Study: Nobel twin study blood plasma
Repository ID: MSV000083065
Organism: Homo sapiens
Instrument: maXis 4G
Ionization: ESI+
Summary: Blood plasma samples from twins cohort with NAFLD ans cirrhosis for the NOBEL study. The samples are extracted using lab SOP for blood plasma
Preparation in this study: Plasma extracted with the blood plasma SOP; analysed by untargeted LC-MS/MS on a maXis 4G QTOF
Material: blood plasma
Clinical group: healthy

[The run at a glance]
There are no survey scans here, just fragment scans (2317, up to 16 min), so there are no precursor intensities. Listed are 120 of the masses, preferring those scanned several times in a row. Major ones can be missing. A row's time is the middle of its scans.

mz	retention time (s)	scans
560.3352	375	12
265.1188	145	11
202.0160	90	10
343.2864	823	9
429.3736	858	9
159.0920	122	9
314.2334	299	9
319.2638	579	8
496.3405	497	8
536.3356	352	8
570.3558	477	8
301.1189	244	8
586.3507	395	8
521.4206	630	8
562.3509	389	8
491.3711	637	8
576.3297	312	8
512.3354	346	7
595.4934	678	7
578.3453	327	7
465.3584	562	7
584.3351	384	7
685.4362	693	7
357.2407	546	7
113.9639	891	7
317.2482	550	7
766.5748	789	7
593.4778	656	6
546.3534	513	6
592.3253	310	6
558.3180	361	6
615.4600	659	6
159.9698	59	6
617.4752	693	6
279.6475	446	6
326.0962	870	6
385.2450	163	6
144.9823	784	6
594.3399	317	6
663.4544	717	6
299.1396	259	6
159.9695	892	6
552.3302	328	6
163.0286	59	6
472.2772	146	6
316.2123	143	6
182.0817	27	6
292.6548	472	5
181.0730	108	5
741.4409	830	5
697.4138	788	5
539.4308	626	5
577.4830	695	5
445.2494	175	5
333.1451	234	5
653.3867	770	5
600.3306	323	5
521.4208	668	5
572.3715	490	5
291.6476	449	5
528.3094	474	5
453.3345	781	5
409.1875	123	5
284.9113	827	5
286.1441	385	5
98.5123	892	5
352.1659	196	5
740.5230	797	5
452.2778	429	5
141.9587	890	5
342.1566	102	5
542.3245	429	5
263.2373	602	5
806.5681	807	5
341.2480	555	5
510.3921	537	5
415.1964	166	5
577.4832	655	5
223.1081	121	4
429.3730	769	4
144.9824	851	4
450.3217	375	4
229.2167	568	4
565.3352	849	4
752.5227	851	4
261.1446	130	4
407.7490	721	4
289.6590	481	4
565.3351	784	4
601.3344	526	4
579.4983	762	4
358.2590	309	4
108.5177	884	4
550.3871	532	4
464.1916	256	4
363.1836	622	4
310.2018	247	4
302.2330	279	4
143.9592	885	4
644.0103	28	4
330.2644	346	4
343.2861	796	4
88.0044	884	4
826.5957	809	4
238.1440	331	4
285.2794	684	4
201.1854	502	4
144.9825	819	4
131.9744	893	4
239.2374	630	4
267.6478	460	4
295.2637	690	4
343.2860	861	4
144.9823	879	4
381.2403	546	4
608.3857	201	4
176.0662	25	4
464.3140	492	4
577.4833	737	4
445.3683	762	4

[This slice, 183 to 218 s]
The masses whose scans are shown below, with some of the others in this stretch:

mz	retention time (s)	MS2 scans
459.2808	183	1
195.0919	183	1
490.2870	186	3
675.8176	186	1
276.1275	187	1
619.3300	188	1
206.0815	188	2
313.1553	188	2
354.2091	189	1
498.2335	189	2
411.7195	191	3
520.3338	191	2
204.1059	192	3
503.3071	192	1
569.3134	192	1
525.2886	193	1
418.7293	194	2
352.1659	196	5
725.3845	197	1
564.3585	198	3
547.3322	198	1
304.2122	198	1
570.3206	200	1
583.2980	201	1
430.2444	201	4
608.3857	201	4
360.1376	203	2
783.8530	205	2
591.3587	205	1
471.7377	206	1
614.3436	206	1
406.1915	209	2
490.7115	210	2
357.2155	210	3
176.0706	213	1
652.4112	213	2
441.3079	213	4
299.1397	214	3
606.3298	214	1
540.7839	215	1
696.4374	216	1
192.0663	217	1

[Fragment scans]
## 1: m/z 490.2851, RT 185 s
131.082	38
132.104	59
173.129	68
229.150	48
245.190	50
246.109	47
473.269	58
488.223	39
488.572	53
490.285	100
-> Ion formula probably C21H40N5O8+. A better scan would help confirm this.

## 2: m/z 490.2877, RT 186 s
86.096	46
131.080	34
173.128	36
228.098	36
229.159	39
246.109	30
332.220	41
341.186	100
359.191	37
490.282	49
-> Ion formula probably C21H40N5O8+.
Peaks:
  m/z 490.282 C21H40N5O8+ precursor
  m/z 341.186 C20H25N2O3+
  m/z 246.109 C9H16N3O5+
  m/z 229.159 C16H21O+
  m/z 228.098 C9H14N3O4+
  m/z 173.128 C8H17N2O2+
  m/z 86.096 C5H12N+

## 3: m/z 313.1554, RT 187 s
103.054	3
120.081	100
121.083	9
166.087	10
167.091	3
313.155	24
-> Ion C18H21N2O3+, likely [M+H]+ of C18H20N2O3; structure open. A better scan would help confirm this.
Ranked candidates for C18H20N2O3 [M+H]+:
  Phe-Phe, NC(Cc1ccccc1)C(=O)NC(Cc1ccccc1)C(=O)O, p=0.32
  3-phenyl-2-(2-phenylethylcarbamoylamino)propanoic acid, O=C(NCCc1ccccc1)NC(Cc1ccccc1)C(=O)O, p=0.07
  Cc1ccc(NC(=O)NC(Cc2ccccc2)C(=O)O)cc1C, p=0.03
  not listed, p=0.58
Peaks:
  m/z 313.155 C18H21N2O3+ precursor
  m/z 166.087 C9H12NO2+
  m/z 120.081 C8H10N+

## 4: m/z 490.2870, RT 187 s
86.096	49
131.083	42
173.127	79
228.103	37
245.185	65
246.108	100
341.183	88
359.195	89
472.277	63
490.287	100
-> Ion formula probably C21H40N5O8+.
Ranked candidates for C21H39N5O8 [M+H]+:
  CC(C)CC(NC(=O)C(CC(C)C)NC(=O)C(CO)NC(=O)C(C)NC(=O)C(N)CO)C(=O)O, p=0.06
  CCC(C)C(NC(=O)C(CO)NC(=O)C(C)NC(=O)C(NC(=O)C(N)CO)C(C)CC)C(=O)O, p=0.05
  CCC(C)C(NC(=O)C(C)NC(=O)C(CO)NC(=O)C(N)CO)C(=O)NC(CC(C)C)C(=O)O (in silico), p=0.04
  CCC(C)C(NC(=O)C(CO)NC(=O)C(NC(=O)CN)C(C)O)C(=O)NC(CC(C)C)C(=O)O (in silico), p=0.03
  not listed, p=0.82
Peaks:
  m/z 490.287 C21H40N5O8+ precursor
  m/z 472.277 C21H38N5O7+ loss of H2O
  m/z 246.108 C9H16N3O5+
  m/z 245.185 C12H25N2O3+
  m/z 228.103 C14H14NO2+
  m/z 86.096 C5H12N+

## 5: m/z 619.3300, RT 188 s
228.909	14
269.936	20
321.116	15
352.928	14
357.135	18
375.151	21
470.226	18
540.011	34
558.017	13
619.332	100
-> Unassigned.

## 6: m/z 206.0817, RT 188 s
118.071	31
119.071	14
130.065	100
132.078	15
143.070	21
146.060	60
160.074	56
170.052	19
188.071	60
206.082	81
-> [M+H]+ of C11H11NO3; probably Indolelactic acid, O=C(O)C(O)Cc1c[nH]c2ccccc12 or a near isomer.

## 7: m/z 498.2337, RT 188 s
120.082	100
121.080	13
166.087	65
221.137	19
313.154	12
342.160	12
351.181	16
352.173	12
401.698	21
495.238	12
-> Fragments with one fitting formula: 166.087 C9H12NO2+, 120.082 C8H10N+.

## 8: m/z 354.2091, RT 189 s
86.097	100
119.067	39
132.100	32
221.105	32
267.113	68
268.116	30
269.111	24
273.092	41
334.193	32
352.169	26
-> Fragments with one fitting formula: 86.097 C5H12N+.

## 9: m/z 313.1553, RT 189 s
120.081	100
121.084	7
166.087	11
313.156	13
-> Ion formula C18H21N2O3+; adduct and structure open. Class: Carboxylic acids and derivatives.
Peaks:
  m/z 313.156 C18H21N2O3+ precursor
  m/z 166.087 C9H12NO2+
  m/z 120.081 C8H10N+

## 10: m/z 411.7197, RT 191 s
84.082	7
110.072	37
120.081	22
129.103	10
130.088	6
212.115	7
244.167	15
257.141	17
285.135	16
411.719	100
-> Fragments with one fitting formula: 129.103 C6H13N2O+, 120.081 C8H10N+.

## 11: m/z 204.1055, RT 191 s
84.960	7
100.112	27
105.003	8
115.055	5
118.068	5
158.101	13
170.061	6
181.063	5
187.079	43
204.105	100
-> Ion C9H18NO2S+, likely [M+H]+ of C9H17NO2S; structure open. A better scan would help confirm this.
Ranked candidates for C9H17NO2S [M+H]+:
  2-pentyl-1,3-thiazolidine-4-carboxylic acid, CCCCCC1NC(C(=O)O)CS1, p=0.24
  2-pentan-2-yl-1,3-thiazolidine-4-carboxylic acid, CCCC(C)C1NC(C(=O)O)CS1, p=0.11
  CC(C)CCC1NC(C(=O)O)CS1 (in silico), p=0.03
  not listed, p=0.62
Peaks:
  m/z 204.105 C9H18NO2S+ precursor
  m/z 187.079 C9H15O2S+ loss of NH3
  m/z 158.101 C8H16NS+ loss of CH2O2
  m/z 118.068 C5H12NS+ loss of C4H6O2
  m/z 100.112 C6H14N+

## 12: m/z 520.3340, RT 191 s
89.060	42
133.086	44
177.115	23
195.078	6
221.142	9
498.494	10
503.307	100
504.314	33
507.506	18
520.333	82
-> Ion formula C22H50NO12+; adduct and structure open. A better scan would help confirm this.
Peaks:
  m/z 520.333 C22H50NO12+ precursor
  m/z 503.307 C22H47O12+ loss of NH3
  m/z 177.115 C11H15NO+•
  m/z 133.086 C6H13O3+
  m/z 89.060 C4H9O2+

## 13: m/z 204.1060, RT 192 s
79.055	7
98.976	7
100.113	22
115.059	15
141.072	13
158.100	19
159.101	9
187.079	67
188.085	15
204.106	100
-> Ion formula probably C9H18NO2S+.
Peaks:
  m/z 204.106 C9H18NO2S+ precursor
  m/z 187.079 C9H15O2S+ loss of NH3
  m/z 158.100 C8H16NS+ loss of CH2O2
  m/z 100.113 C6H14N+

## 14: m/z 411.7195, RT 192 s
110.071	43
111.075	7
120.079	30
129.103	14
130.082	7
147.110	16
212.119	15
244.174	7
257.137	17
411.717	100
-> Fragments with one fitting formula: 129.103 C6H13N2O+, 110.071 C5H8N3+.

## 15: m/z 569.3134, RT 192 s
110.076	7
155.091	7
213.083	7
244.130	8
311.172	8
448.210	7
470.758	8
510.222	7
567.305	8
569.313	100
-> Ion formula probably C24H50NaO13+. This ion alone may not settle the call.

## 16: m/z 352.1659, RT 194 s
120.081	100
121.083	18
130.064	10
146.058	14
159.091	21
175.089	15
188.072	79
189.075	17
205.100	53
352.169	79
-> Fragments with one fitting formula: 120.081 C8H10N+.

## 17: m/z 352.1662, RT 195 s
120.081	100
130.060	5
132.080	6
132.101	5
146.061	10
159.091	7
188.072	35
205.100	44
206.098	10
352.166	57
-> [M+H]+ of C20H21N3O3; a weak lead is H-phe-trp-oh, NC(Cc1ccccc1)C(=O)NC(Cc1c[nH]c2ccccc12)C(=O)O or something close to it. A better scan would help confirm this.
Ranked candidates for C20H21N3O3 [M+H]+:
  H-phe-trp-oh, NC(Cc1ccccc1)C(=O)NC(Cc1c[nH]c2ccccc12)C(=O)O, p=0.43
  not listed, p=0.57
Peaks:
  m/z 352.166 C20H22N3O3+ precursor
  m/z 188.072 C11H10NO2+
  m/z 132.101 C6H14NO2+
  m/z 120.081 C8H10N+

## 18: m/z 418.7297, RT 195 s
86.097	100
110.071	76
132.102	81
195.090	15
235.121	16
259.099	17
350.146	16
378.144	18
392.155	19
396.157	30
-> Fragments with one fitting formula: 132.102 C6H14NO2+, 110.071 C5H8N3+, 86.097 C5H12N+.

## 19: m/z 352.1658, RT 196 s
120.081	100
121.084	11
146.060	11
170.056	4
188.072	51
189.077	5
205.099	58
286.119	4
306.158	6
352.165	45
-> Ion formula C20H22N3O3+; adduct and structure open. A better scan would help confirm this.

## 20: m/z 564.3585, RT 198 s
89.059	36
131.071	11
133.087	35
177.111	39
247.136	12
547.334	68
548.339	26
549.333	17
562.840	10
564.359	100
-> [M+NH4]+ of C24H50O13, probably dodecaethylene glycol, OCCOCCOCCOCCOCCOCCOCCOCCOCCOCCOCCOCCO.

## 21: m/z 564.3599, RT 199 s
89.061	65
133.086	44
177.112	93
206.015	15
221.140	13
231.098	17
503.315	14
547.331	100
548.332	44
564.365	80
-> Fragments with one fitting formula: 133.086 C6H13O3+.

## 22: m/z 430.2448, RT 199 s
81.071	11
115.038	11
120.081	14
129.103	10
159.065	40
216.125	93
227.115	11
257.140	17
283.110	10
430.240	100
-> Fragments with one fitting formula: 129.103 C6H13N2O+, 120.081 C8H10N+.

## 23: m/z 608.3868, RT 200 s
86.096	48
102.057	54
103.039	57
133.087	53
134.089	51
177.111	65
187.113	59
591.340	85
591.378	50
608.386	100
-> Ion formula probably C26H58NO14+. A better scan would help confirm this.

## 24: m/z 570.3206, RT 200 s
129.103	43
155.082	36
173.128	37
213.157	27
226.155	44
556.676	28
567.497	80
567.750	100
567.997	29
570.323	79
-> Fragments with one fitting formula: 155.082 C7H11N2O2+.

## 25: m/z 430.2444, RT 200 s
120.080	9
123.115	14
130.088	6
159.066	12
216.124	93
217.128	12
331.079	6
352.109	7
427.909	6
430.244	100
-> Ion formula probably C21H36NO8+. A better scan would help confirm this.
Peaks:
  m/z 430.244 C21H36NO8+ precursor
  m/z 216.124 C10H18NO4+
  m/z 159.066 C7H11O4+
  m/z 120.080 C8H10N+

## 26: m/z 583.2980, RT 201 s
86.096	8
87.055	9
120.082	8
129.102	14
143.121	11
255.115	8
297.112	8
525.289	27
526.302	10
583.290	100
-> Fragments with one fitting formula: 87.055 C3H7N2O+, 86.096 C5H12N+.

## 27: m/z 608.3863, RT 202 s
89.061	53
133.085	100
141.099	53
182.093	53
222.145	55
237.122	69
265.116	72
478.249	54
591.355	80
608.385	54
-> Ion formula probably C26H58NO14+.

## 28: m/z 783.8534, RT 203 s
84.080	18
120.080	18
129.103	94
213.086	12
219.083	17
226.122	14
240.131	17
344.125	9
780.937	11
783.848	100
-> Fragments with one fitting formula: 120.080 C8H10N+.

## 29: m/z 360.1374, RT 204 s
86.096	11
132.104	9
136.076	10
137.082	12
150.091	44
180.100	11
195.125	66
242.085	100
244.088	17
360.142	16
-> Tentative: rabeprazole (C18H21N3O3S, [M+H]+), COCCCOc1ccnc(CS(=O)c2nc3ccccc3[nH]2)c1C, or a close isomer.
Peaks:
  m/z 360.142 C18H22N3O3S+ precursor
  m/z 242.085 C11H16NO3S+
  m/z 195.125 C11H17NO2+•
  m/z 150.091 C9H12NO+
  m/z 136.076 C8H10NO+

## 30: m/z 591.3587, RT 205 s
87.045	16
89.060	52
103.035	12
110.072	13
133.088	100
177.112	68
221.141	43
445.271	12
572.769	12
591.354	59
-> Fragments with one fitting formula: 89.060 C4H9O2+, 87.045 C4H7O2+.

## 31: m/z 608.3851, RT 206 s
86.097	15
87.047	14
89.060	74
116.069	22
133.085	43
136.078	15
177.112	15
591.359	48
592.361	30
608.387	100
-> Ion formula probably C26H58NO14+. Class: Organooxygen compounds.
Peaks:
  m/z 608.387 C26H58NO14+ precursor
  m/z 591.359 C26H55O14+ loss of NH3
  m/z 177.112 C8H17O4+
  m/z 133.085 C6H13O3+
  m/z 89.060 C4H9O2+

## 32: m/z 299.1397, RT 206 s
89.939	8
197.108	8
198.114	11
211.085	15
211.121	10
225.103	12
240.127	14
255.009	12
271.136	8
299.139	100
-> Ion formula probably C17H19N2O3+. A better scan would help confirm this.

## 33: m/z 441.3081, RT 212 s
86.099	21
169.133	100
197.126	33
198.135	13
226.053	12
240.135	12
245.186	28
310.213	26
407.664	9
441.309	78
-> Ion formula probably C22H41N4O5+.
Peaks:
  m/z 441.309 C22H41N4O5+ precursor
  m/z 310.213 C16H28N3O3+
  m/z 245.186 C12H25N2O3+
  m/z 169.133 C9H17N2O+

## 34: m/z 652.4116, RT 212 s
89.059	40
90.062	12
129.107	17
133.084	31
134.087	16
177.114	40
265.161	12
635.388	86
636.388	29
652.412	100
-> Ion formula C28H62NO15+; adduct and structure open. A better scan would help confirm this.

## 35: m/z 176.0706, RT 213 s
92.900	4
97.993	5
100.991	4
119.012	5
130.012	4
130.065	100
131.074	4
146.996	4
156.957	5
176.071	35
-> Ion C10H10NO2+, likely [M+H]+ of C10H9NO2; structure open.
Ranked candidates for C10H9NO2 [M+H]+:
  Indole-3-acetic acid, O=C(O)Cc1c[nH]c2ccccc12, p=0.30
  not listed, p=0.70
Peaks:
  m/z 176.071 C10H10NO2+ precursor
  m/z 130.065 C9H8N+ loss of CH2O2

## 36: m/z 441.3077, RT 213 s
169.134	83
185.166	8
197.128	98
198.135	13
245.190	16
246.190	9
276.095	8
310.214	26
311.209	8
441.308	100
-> Ion formula probably C22H41N4O5+.
Ranked candidates for C22H40N4O5 [M+H]+:
  CCC(C)C(NC(=O)C(NC(=O)C(NC(=O)C1CCCN1)C(C)C)C(C)CC)C(=O)O (in silico), p=0.04
  CCC(C)C(NC(=O)C(CC(C)C)NC(=O)C(NC(=O)C1CCCN1)C(C)C)C(=O)O (in silico), p=0.03
  CCC(C)C(NC(=O)C(NC(=O)C1CCCN1)C(C)C)C(=O)NC(CC(C)C)C(=O)O (in silico), p=0.03
  not listed, p=0.90
Peaks:
  m/z 441.308 C22H41N4O5+ precursor
  m/z 310.214 C16H28N3O3+
  m/z 245.190 C17H25O+
  m/z 197.128 C10H17N2O2+
  m/z 185.166 C10H21N2O+
  m/z 169.134 C9H17N2O+

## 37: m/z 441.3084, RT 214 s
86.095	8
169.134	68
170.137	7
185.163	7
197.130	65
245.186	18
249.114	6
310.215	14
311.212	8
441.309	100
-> Ion formula probably C22H41N4O5+.
Peaks:
  m/z 441.309 C22H41N4O5+ precursor
  m/z 311.212 C20H27N2O+
  m/z 245.186 C12H25N2O3+
  m/z 169.134 C9H17N2O+

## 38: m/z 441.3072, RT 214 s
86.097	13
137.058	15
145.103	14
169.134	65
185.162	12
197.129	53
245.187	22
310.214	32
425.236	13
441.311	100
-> Fragments with one fitting formula: 169.134 C9H17N2O+, 86.097 C5H12N+.

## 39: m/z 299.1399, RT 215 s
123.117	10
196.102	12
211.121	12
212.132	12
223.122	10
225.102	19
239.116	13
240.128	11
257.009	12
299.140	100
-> Ion formula probably C17H19N2O3+.

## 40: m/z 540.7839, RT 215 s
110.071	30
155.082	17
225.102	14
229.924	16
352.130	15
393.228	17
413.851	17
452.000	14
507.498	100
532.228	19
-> Fragments with one fitting formula: 155.082 C7H11N2O2+, 110.071 C5H8N3+.

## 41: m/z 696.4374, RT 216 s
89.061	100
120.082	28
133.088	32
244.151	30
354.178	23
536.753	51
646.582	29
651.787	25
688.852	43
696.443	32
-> Ion formula probably C30H66NO16+. A better scan would help confirm this. Much of the strong signal is not assigned to this ion.

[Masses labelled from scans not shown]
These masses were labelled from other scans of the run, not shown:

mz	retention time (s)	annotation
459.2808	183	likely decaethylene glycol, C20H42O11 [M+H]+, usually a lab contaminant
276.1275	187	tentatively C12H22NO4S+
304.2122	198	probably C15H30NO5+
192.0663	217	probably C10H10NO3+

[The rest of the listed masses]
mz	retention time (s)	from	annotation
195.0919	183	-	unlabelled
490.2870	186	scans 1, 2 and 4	tentatively C21H40N5O8+
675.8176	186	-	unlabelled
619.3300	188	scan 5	unlabelled
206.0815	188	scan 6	likely Indolelactic acid or an isomer, C11H11NO3 [M+H]+
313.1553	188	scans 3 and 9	probably C18H20N2O3 [M+H]+
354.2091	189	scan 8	unlabelled
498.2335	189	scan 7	unlabelled
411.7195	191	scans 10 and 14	unlabelled
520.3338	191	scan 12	probably C22H50NO12+, in a PEG-type series, so probably a contaminant
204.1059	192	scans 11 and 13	probably C9H17NO2S [M+H]+
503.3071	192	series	likely an ethoxylated polymer, in a series with steps of C2H4O
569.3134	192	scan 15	tentatively C24H50NaO13+
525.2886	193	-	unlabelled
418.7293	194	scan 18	unlabelled
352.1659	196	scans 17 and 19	tentatively H-phe-trp-oh or an isomer, C20H21N3O3 [M+H]+
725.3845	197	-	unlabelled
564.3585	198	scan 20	likely dodecaethylene glycol, C24H50O13 [M+NH4]+, usually a lab contaminant
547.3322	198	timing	probably [M+H]+ of the molecule that gives 564.3585 (likely dodecaethylene glycol), usually a lab contaminant
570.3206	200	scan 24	unlabelled
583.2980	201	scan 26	unlabelled
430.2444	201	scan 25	tentatively C21H36NO8+
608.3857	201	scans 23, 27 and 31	tentatively C26H58NO14+, in a PEG-type series, so probably a contaminant
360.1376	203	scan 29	tentatively rabeprazole or an isomer, C18H21N3O3S [M+H]+
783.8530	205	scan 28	unlabelled
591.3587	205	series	likely an ethoxylated polymer, in a series with steps of C2H4O
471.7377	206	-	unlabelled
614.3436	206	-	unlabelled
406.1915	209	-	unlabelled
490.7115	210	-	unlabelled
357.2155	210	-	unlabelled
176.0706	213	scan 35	probably C10H9NO2 [M+H]+
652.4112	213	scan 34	probably C28H62NO15+, in a PEG-type series, so probably a contaminant
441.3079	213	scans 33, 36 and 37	tentatively C22H41N4O5+
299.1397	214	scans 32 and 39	tentatively C17H19N2O3+
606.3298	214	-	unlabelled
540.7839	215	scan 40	unlabelled
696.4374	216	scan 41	tentatively C30H66NO16+ (the spectrum may be mixed), in a PEG-type series, so probably a contaminant

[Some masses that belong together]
- At 198 s, 2 masses probably come from one molecule, likely dodecaethylene glycol (C24H50O13), usually a lab contaminant: 564.3585 [M+NH4]+ and 547.3322 [M+H]+.